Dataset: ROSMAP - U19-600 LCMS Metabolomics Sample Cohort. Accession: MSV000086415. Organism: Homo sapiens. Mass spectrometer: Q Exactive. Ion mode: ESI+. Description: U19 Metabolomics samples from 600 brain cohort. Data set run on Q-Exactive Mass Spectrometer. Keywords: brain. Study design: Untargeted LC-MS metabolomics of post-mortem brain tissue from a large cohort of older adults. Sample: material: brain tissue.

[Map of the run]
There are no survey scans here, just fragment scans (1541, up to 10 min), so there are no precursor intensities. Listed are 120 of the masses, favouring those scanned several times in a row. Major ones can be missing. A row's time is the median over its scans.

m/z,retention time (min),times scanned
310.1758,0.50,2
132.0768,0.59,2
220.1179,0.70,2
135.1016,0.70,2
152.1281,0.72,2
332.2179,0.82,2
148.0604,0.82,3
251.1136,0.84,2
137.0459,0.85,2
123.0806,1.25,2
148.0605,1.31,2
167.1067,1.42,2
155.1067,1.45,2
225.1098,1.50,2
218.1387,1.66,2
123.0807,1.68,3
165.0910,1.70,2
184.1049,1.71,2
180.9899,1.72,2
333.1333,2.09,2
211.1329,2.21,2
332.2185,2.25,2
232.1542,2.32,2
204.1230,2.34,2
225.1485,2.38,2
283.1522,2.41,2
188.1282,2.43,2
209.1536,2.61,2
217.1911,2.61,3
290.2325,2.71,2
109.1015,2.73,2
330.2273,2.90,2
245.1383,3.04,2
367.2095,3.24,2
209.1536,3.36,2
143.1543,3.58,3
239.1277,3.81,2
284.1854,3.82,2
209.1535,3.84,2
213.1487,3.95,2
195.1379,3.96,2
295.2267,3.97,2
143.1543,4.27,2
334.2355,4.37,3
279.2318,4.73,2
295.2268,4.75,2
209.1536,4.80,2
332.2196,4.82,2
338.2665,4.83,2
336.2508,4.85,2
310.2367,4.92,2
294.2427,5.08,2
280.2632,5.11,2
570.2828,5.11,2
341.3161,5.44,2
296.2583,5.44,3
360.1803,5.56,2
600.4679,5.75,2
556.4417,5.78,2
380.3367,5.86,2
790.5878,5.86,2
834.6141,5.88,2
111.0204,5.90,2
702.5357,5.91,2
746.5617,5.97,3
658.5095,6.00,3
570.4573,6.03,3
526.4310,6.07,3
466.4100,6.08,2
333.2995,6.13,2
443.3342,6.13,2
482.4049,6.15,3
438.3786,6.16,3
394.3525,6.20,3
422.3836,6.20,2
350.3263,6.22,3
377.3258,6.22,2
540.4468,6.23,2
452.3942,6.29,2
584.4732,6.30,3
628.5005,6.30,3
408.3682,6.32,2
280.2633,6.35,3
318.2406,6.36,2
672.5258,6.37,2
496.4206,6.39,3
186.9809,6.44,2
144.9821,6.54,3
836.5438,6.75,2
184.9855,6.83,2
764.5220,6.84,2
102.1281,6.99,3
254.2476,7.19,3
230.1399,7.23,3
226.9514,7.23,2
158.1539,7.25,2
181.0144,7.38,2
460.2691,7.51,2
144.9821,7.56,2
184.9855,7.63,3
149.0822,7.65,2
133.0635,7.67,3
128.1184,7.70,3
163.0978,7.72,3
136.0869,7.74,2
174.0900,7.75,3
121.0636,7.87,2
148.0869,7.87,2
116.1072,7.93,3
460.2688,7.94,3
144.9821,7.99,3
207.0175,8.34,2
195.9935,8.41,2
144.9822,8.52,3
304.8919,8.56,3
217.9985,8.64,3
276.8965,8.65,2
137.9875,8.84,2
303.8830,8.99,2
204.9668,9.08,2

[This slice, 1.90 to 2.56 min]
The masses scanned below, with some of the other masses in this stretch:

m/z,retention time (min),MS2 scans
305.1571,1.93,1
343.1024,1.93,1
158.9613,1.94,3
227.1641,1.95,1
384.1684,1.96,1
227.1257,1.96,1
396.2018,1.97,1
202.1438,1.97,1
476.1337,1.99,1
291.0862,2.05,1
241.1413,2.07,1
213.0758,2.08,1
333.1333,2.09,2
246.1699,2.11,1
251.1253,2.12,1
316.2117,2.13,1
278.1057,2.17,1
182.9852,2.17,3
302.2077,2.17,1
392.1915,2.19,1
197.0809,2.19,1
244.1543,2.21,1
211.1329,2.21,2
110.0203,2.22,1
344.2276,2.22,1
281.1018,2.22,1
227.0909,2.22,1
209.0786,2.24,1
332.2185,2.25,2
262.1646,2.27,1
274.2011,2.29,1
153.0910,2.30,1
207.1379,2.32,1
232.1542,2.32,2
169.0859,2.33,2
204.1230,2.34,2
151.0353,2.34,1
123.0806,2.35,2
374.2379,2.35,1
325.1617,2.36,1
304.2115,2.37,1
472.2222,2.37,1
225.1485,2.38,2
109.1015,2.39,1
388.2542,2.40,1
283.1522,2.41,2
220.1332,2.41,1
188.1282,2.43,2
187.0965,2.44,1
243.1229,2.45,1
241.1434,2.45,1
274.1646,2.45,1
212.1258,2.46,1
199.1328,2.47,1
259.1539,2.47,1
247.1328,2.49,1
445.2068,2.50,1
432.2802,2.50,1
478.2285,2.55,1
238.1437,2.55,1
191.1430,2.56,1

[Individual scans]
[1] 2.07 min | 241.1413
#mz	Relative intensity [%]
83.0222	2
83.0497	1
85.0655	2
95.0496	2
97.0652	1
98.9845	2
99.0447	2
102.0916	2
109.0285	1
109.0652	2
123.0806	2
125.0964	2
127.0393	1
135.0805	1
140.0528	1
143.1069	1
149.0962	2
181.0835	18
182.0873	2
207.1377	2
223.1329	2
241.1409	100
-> Tentative composition C11H22NaO4+. Estimated probability 0.82.
Peak formulas, by exact mass:
  241.1409 C11H22NaO4+ (precursor)
  181.0835 C8H14NaO3+ (loss of C3H8O)
  149.0962 C10H13O+
  143.1069 C8H15O2+ (loss of C3H7NaO2)
  135.0805 C9H11O+
  125.0964 C8H13O+
  123.0806 C8H11O+
  109.0652 C7H9O+
  99.0447 C5H7O2+
  97.0652 C6H9O+
  95.0496 C6H7O+
  85.0655 C5H9O+
  83.0497 C5H7O+
Structure candidates for C11H22O4 [M+Na]+, most likely first:
  4-methoxy-2,4-dimethyl-6-propan-2-yloxyoxan-3-ol, COC1(C)CC(OC(C)C)OC(C)C1O: 5%
  2-(hydroxymethyl)-4,5-dimethyl-6-propan-2-yloxyoxan-3-ol, CC(C)OC1OC(CO)C(O)C(C)C1C: 5%
  not listed: 90%

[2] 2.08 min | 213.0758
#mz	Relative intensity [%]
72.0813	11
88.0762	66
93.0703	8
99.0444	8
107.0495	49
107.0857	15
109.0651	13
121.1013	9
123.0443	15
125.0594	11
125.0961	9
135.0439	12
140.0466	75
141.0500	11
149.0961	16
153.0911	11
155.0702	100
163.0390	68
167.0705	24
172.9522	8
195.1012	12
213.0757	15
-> [M+H]+ of C10H12O5; best candidate, uncertain: Danielone, COc1cc(C(=O)CO)cc(OC)c1O. Estimated probability 0.51.
Peak formulas, by exact mass:
  213.0757 C10H13O5+ (precursor)
  167.0705 C9H11O3+ (loss of CH2O2)
  163.0390 C9H7O3+
  155.0702 C8H11O3+ (loss of C2H2O2)
  140.0466 C7H8O3+•
  135.0439 C8H7O2+ (loss of C2H6O3)
  125.0961 C8H13O+ (loss of C2O4)
  125.0594 C7H9O2+ (loss of C3H4O3)
  123.0443 C7H7O2+ (loss of C3H6O3)
  109.0651 C7H9O+
  107.0857 C8H11+
  107.0495 C7H7O+
  99.0444 C5H7O2+
  93.0703 C7H9+
Structure candidates for C10H12O5 [M+H]+, most likely first:
  Danielone, COc1cc(C(=O)CO)cc(OC)c1O: 51%
  2-hydroxy-1-(3-hydroxy-2,4-dimethoxyphenyl)ethanone, COc1ccc(C(=O)CO)c(OC)c1O: 3%
  not listed: 46%

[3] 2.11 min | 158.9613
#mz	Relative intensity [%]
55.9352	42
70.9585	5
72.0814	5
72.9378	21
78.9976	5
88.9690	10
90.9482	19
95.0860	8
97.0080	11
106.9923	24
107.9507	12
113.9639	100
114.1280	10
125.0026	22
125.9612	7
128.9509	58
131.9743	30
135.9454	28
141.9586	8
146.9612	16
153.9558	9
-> Reads as salt cluster ion. Estimated probability 0.80.

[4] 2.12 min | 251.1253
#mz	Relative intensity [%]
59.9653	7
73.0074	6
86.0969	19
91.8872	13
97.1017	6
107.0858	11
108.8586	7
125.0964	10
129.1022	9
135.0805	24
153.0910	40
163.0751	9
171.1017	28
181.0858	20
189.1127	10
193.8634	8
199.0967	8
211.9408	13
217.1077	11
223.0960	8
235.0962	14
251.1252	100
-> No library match. Formula: undetermined. Low-mass fragments fit 171.1017 C9H15O3+, 129.1022 C6H13N2O+, 125.0964 C8H13O+, 107.0858 C8H11+, 97.1017 C7H13+, 86.0969 C5H12N+.

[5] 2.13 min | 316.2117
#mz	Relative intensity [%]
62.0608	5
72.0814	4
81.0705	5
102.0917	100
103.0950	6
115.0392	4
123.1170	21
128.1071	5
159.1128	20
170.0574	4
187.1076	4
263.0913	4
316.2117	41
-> Tentative composition C16H30NO5+. This scan alone may not settle the call. Estimated probability 0.75.
Peak formulas, by exact mass:
  316.2117 C16H30NO5+ (precursor)
  128.1071 C7H14NO+
  123.1170 C9H15+
  115.0392 C5H7O3+
  102.0917 C5H12NO+
  81.0705 C6H9+
  72.0814 C4H10N+
  62.0608 C2H8NO+

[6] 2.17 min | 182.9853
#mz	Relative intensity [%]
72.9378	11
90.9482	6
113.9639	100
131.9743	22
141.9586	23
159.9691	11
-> Reads as inorganic or metal-containing ion. Estimated probability 0.80.

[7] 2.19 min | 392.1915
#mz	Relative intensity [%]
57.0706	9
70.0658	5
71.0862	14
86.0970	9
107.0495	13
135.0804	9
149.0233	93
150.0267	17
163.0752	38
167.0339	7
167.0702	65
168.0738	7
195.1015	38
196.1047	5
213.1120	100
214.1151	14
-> [M+NH4]+ of C17H26O9; a weak lead is Dihydrosyringin, COc1cc(CCCO)cc(OC)c1OC1OC(CO)C(O)C(O)C1O or something close to it. Estimated probability 0.61. Class: Organooxygen compounds.
Peak formulas, by exact mass:
  213.1120 C11H17O4+
  195.1015 C11H15O3+
  167.0702 C9H11O3+
  167.0339 C8H7O4+
  163.0752 C10H11O2+
  149.0233 C8H5O3+
  135.0804 C9H11O+
  107.0495 C7H7O+
  71.0862 C5H11+
  57.0706 C4H9+

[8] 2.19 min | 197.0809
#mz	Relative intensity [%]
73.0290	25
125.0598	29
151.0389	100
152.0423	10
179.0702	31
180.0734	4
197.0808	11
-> [M+H]+ of C10H12O4; best candidate, uncertain: beta-Hydroxypropiovanillone, COc1cc(C(=O)CCO)ccc1O. Estimated probability 0.57. Class: Organooxygen compounds.
Peak formulas, by exact mass:
  197.0808 C10H13O4+ (precursor)
  179.0702 C10H11O3+ (loss of H2O)
  151.0389 C8H7O3+ (loss of C2H6O)
  125.0598 C7H9O2+ (loss of C3H4O2)
  73.0290 C3H5O2+
Structure candidates for C10H12O4 [M+H]+, most likely first:
  beta-Hydroxypropiovanillone, COc1cc(C(=O)CCO)ccc1O: 57%
  3-hydroxy-1-(3-hydroxy-4-methoxyphenyl)propan-1-one, COc1ccc(C(=O)CCO)cc1O: 3%
  not listed: 40%

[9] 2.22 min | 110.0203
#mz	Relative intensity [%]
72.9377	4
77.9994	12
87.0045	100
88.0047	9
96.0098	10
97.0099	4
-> Reads as inorganic or metal-containing ion. This scan alone may not settle the call. Estimated probability 0.89.

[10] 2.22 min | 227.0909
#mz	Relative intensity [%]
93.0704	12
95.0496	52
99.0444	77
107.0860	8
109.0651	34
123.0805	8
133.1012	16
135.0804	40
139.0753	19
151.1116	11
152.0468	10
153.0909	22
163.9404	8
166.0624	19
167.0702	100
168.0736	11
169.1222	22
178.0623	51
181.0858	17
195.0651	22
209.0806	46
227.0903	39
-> Ion C11H15O5+, likely [M+H]+ of C11H14O5; structure open. Estimated probability 0.84.
Peak formulas, by exact mass:
  227.0903 C11H15O5+ (precursor)
  209.0806 C11H13O4+ (loss of H2O)
  195.0651 C10H11O4+ (loss of CH4O)
  181.0858 C10H13O3+ (loss of CH2O2)
  178.0623 C10H10O3+•
  167.0702 C9H11O3+ (loss of C2H4O2)
  166.0624 C9H10O3+•
  153.0909 C9H13O2+ (loss of C2H2O3)
  152.0468 C8H8O3+•
  139.0753 C8H11O2+ (loss of C3H4O3)
  135.0804 C9H11O+ (loss of C2H4O4)
  123.0805 C8H11O+
  109.0651 C7H9O+
  107.0860 C8H11+
  99.0444 C5H7O2+
  95.0496 C6H7O+
  93.0704 C7H9+

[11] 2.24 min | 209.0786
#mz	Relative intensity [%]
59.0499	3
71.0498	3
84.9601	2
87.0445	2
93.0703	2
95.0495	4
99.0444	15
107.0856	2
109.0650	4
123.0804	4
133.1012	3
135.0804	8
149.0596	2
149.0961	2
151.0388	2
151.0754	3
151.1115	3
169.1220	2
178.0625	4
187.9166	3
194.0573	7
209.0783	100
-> Ion C9H14NaO4+, likely [M+Na]+ of C9H14O4; structure open. This scan alone may not settle the call. Estimated probability 0.70.
Peak formulas, by exact mass:
  209.0783 C9H14NaO4+ (precursor)
  151.0754 C9H11O2+
  149.0596 C9H9O2+
  135.0804 C9H11O+
  123.0804 C8H11O+ (loss of CH3NaO3)
  109.0650 C7H9O+
  107.0856 C8H11+
  99.0444 C5H7O2+
  95.0495 C6H7O+
  93.0703 C7H9+
  87.0445 C4H7O2+
  71.0498 C4H7O+
  59.0499 C3H7O+

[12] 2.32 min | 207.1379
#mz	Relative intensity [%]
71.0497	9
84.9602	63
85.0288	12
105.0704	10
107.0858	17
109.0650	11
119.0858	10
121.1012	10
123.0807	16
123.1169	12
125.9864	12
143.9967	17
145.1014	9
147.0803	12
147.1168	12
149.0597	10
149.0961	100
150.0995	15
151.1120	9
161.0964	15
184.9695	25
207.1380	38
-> Ion C13H19O2+, likely [M+H]+ of C13H18O2; structure open. Estimated probability 0.86.
Peak formulas, by exact mass:
  207.1380 C13H19O2+ (precursor)
  161.0964 C11H13O+ (loss of C2H6O)
  151.1120 C10H15O+ (loss of C3H4O)
  149.0961 C10H13O+ (loss of C3H6O)
  149.0597 C9H9O2+ (loss of C4H10)
  147.1168 C11H15+ (loss of C2H4O2)
  147.0803 C10H11O+ (loss of C3H8O)
  145.1014 C11H13+ (loss of C2H6O2)
  123.1169 C9H15+ (loss of C4H4O2)
  123.0807 C8H11O+ (loss of C5H8O)
  121.1012 C9H13+ (loss of C4H6O2)
  119.0858 C9H11+ (loss of C4H8O2)
  109.0650 C7H9O+ (loss of C6H10O)
  107.0858 C8H11+
  105.0704 C8H9+
  85.0288 C4H5O2+
  71.0497 C4H7O+
Structure candidates for C13H18O2 [M+H]+, most likely first:
  3,5,5-trimethyl-4-[(E)-3-oxobut-1-enyl]cyclohex-3-en-1-one, CC(=O)C=CC1=C(C)CC(=O)CC1(C)C: 7%
  4-Oxo-b-ionone, CC(=O)C=CC1=C(C)C(=O)CCC1(C)C: 3%
  not listed: 90%

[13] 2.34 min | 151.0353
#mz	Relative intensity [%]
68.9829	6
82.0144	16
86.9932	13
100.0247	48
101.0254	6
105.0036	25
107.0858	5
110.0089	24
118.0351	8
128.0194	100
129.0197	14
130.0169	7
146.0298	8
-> Reads as magnesium adduct ion (MgC5H7N2O2+). Estimated probability 0.79.

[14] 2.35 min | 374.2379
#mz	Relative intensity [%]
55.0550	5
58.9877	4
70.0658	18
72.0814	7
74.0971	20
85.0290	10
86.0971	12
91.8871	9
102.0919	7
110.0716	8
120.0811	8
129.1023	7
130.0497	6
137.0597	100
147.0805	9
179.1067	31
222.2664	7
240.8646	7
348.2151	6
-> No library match. Formula: undetermined. Low-mass fragments fit 147.0805 C10H11O+, 129.1023 C6H13N2O+, 120.0811 C8H10N+, 110.0716 C5H8N3+, 102.0919 C5H12NO+, 86.0971 C5H12N+, 85.0290 C4H5O2+, 72.0814 C4H10N+.

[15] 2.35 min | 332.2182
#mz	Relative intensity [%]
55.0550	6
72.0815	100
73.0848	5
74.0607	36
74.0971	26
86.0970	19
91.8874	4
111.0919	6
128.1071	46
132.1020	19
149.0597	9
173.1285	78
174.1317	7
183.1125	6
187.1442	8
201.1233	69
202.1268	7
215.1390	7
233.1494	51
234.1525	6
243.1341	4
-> Ion C15H30N3O5+, likely [M+H]+ of C15H29N3O5; structure open. Estimated probability 0.98. Class: Polypeptides.
Peak formulas, by exact mass:
  243.1341 C11H19N2O4+ (loss of C4H11NO)
  233.1494 C10H21N2O4+ (loss of C5H9NO)
  215.1390 C10H19N2O3+
  201.1233 C9H17N2O3+
  187.1442 C9H19N2O2+
  183.1125 C9H15N2O2+
  173.1285 C8H17N2O2+
  149.0597 C9H9O2+
  132.1020 C6H14NO2+
  128.1071 C7H14NO+
  111.0919 C6H11N2+
  86.0970 C5H12N+
  74.0971 C4H12N+
  74.0607 C3H8NO+
  72.0815 C4H10N+
  55.0550 C4H7+
Structure candidates for C15H29N3O5 [M+H]+, most likely first:
  Val-Thr-Leu, CC(C)CC(NC(=O)C(NC(=O)C(N)C(C)C)C(C)O)C(=O)O: 16%
  Val-Thr-Ile, CCC(C)C(NC(=O)C(NC(=O)C(N)C(C)C)C(C)O)C(=O)O: 6%
  not listed: 78%

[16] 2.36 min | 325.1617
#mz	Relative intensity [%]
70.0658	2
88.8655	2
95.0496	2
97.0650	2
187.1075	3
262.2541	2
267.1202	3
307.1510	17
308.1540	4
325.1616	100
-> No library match. Formula: undetermined. Losses from the precursor: H2O to 307.1510. Low-mass fragments fit 97.0650 C6H9O+, 95.0496 C6H7O+.

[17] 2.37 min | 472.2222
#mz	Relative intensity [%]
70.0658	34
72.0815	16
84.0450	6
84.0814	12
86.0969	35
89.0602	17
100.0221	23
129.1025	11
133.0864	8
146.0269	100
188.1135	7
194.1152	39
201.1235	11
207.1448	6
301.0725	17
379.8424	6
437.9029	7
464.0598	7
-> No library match. Candidate ion formulas, none certain: C20H34N5O6S+ 0.08. Low-mass fragments fit 133.0864 C6H13O3+, 129.1025 C6H13N2O+, 89.0602 C4H9O2+, 86.0969 C5H12N+, 84.0814 C5H10N+, 84.0450 C4H6NO+.

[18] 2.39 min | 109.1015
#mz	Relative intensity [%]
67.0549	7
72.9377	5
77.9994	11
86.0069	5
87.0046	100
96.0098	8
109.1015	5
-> The ion is C8H13+. This scan alone may not settle the call. Some main peaks are unassigned, so the spectrum may be mixed.

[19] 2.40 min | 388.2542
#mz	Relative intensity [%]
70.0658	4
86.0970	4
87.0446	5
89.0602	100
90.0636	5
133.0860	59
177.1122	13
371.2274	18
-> Likely Octaethylene glycol, OCCOCCOCCOCCOCCOCCOCCOCCO (C16H34O9, [M+NH4]+). Estimated probability 0.89. Class: Organooxygen compounds.
Peak formulas, by exact mass:
  371.2274 C16H35O9+ (loss of NH3)
  177.1122 C8H17O4+ from *CCOCCOCCOCCO
  133.0860 C6H13O3+ from *CCOCCOCCO
  89.0602 C4H9O2+ from *CCOCCO
  87.0446 C4H7O2+
Structure candidates for C16H34O9 [M+NH4]+, most likely first:
  Octaethylene glycol, OCCOCCOCCOCCOCCOCCOCCOCCO: 89%
  not listed: 11%

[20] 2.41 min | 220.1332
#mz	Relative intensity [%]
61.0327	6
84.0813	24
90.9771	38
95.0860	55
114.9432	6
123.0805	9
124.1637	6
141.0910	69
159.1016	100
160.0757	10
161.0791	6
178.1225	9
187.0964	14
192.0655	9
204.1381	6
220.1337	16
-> Tentative composition C13H18NO2+. Estimated probability 0.65.
Peak formulas, by exact mass:
  220.1337 C13H18NO2+ (precursor)
  178.1225 C11H16NO+ (loss of C2H2O)
  160.0757 C10H10NO+ (loss of C3H8O)
  141.0910 C8H13O2+ (loss of C5H5N)
  123.0805 C8H11O+ (loss of C5H7NO)
  95.0860 C7H11+
  84.0813 C5H10N+

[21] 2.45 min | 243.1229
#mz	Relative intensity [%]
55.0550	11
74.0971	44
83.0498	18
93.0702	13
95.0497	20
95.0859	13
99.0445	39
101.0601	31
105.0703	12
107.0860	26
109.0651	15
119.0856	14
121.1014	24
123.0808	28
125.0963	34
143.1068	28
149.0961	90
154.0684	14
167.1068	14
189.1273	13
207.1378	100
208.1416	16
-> Ion C12H19O5+, likely [M+H]+ of C12H18O5; structure open. Estimated probability 0.71.
Peak formulas, by exact mass:
  167.1068 C10H15O2+ (loss of C2H4O3)
  149.0961 C10H13O+ (loss of C2H6O4)
  143.1068 C8H15O2+
  125.0963 C8H13O+
  123.0808 C8H11O+
  121.1014 C9H13+
  119.0856 C9H11+
  109.0651 C7H9O+
  107.0860 C8H11+
  105.0703 C8H9+
  101.0601 C5H9O2+
  99.0445 C5H7O2+
  95.0859 C7H11+
  95.0497 C6H7O+
  93.0702 C7H9+
  83.0498 C5H7O+
  55.0550 C4H7+

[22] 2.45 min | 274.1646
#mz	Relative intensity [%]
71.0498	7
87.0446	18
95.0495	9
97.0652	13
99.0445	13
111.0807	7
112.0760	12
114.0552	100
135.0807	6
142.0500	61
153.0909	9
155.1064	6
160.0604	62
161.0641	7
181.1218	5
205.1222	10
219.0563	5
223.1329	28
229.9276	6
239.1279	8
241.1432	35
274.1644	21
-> Ion C13H24NO5+, likely [M+H]+ of C13H23NO5; structure open. Estimated probability 0.82. Class: Carboxylic acids and derivatives.
Peak formulas, by exact mass:
  274.1644 C13H24NO5+ (precursor)
  239.1279 C13H19O4+ (loss of H2O + NH3)
  181.1218 C11H17O2+ (loss of C2H7NO3)
  160.0604 C6H10NO4+
  155.1064 C9H15O2+
  153.0909 C9H13O2+
  142.0500 C6H8NO3+
  135.0807 C9H11O+
  114.0552 C5H8NO2+
  112.0760 C6H10NO+
  111.0807 C7H11O+
  99.0445 C5H7O2+
  97.0652 C6H9O+
  95.0495 C6H7O+
  87.0446 C4H7O2+
  71.0498 C4H7O+

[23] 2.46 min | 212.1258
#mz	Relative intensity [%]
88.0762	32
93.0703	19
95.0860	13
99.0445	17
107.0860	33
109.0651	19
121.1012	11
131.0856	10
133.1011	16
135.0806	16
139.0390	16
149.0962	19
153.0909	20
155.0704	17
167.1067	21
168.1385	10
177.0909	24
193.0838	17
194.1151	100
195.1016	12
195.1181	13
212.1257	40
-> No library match. Candidate ion formulas, none certain: C9H19NNaO3+ 0.30. Losses from the precursor: H2O to 194.1151. Low-mass fragments fit 88.0762 C4H10NO+.

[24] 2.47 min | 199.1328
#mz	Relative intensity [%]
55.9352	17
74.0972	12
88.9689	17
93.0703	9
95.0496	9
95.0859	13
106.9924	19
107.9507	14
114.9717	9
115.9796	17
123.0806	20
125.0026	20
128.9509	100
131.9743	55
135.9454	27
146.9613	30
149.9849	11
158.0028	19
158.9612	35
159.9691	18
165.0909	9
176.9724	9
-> Tentative composition C11H19O3+. Some main peaks are unassigned, so the spectrum may be mixed.

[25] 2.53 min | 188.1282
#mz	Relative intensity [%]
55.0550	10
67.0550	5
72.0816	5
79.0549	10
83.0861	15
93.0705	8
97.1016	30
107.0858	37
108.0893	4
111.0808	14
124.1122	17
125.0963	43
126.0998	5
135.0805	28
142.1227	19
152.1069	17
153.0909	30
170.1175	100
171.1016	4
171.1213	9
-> [M+H]+ of C9H17NO3; best candidate, uncertain: 9-amino-9-oxononanoic acid, NC(=O)CCCCCCCC(=O)O. Estimated probability 0.51. Class: Fatty Acyls.
Peak formulas, by exact mass:
  171.1016 C9H15O3+ (loss of NH3)
  170.1175 C9H16NO2+ (loss of H2O)
  153.0909 C9H13O2+ (loss of H2O + NH3)
  152.1069 C9H14NO+ (loss of 2 H2O)
  142.1227 C8H16NO+ (loss of CH2O2)
  135.0805 C9H11O+ (loss of 2 H2O + NH3)
  125.0963 C8H13O+ (loss of CH5NO2)
  124.1122 C8H14N+ (loss of CH2O2 + H2O)
  111.0808 C7H11O+ (loss of C2H7NO2)
  107.0858 C8H11+
  97.1016 C7H13+ (loss of C2H5NO3)
  93.0705 C7H9+
  83.0861 C6H11+
  79.0549 C6H7+
  72.0816 C4H10N+
  67.0550 C5H7+
  55.0550 C4H7+
Structure candidates for C9H17NO3 [M+H]+, most likely first:
  9-amino-9-oxononanoic acid, NC(=O)CCCCCCCC(=O)O: 51%
  8-amino-7-oxononanoic acid, CC(N)C(=O)CCCCCC(=O)O: 7%
  8-amino-2-methyl-8-oxooctanoic acid, CC(CCCCCC(N)=O)C(=O)O: 5%
  not listed: 37%

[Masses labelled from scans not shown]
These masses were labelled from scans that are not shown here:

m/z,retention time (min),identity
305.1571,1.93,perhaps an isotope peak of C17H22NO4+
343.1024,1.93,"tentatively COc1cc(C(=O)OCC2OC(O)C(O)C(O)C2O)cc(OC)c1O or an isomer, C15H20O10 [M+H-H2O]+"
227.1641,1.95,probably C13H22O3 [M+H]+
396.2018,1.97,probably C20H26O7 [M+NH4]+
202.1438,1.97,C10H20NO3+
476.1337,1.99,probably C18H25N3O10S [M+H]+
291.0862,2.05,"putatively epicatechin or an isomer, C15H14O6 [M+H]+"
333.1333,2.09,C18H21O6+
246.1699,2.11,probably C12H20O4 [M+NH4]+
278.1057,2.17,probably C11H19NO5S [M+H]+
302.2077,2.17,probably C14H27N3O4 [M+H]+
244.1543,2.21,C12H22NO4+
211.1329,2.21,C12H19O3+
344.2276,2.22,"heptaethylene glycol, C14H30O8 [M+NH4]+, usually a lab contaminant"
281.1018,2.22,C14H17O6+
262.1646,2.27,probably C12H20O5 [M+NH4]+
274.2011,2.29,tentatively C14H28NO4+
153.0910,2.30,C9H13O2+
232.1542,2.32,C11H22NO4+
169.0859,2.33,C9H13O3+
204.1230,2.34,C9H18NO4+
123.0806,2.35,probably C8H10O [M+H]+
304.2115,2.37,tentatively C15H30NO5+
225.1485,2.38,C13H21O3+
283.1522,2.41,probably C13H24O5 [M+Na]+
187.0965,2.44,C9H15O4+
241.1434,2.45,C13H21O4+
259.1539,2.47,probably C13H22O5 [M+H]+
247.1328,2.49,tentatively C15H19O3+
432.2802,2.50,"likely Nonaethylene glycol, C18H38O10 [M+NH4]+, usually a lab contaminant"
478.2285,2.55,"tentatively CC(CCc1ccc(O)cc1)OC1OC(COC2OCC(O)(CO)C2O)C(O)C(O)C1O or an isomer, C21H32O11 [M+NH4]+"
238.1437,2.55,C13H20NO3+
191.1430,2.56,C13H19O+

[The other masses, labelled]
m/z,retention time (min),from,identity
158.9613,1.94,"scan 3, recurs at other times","probably a salt cluster ion (perhaps background, or a peak's tail)"
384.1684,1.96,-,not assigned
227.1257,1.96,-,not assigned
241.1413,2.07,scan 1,tentatively C11H22NaO4+
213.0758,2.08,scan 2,"tentatively Danielone, C10H12O5 [M+H]+"
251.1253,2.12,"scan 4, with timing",probably [M+Na]+ of the molecule that gives 246.1699 (C12H20O4)
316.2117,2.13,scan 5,tentatively C16H30NO5+
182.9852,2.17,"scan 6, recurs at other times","probably an inorganic or metal-containing ion (perhaps background, or a peak's tail)"
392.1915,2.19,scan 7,"tentatively Dihydrosyringin or an isomer, C17H26O9 [M+NH4]+"
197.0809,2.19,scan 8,"tentatively beta-Hydroxypropiovanillone, C10H12O4 [M+H]+"
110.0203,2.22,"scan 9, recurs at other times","probably an inorganic or metal-containing ion (perhaps background, or a peak's tail)"
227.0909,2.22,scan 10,probably C11H14O5 [M+H]+
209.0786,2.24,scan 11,probably C9H14O4 [M+Na]+
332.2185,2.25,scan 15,probably C15H29N3O5 [M+H]+
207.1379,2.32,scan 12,probably C13H18O2 [M+H]+
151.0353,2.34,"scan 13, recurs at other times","probably a magnesium adduct ion (perhaps background, or a peak's tail)"
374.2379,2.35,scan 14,not assigned
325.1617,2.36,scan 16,not assigned
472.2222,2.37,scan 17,not assigned
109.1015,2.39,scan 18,probably C8H13+ (the spectrum may be mixed)
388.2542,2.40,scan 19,"likely Octaethylene glycol, C16H34O9 [M+NH4]+, usually a lab contaminant"
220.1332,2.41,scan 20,tentatively C13H18NO2+
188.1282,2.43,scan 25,"tentatively 9-amino-9-oxononanoic acid, C9H17NO3 [M+H]+"
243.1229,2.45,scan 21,probably C12H18O5 [M+H]+
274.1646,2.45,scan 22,probably C13H23NO5 [M+H]+
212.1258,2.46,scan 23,not assigned
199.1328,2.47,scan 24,tentatively C11H19O3+ (the spectrum may be mixed)
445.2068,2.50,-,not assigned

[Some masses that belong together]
- At 2.11 min, 2 masses probably come from one molecule, C12H20O4: 246.1699 [M+NH4]+ and 251.1253 [M+Na]+.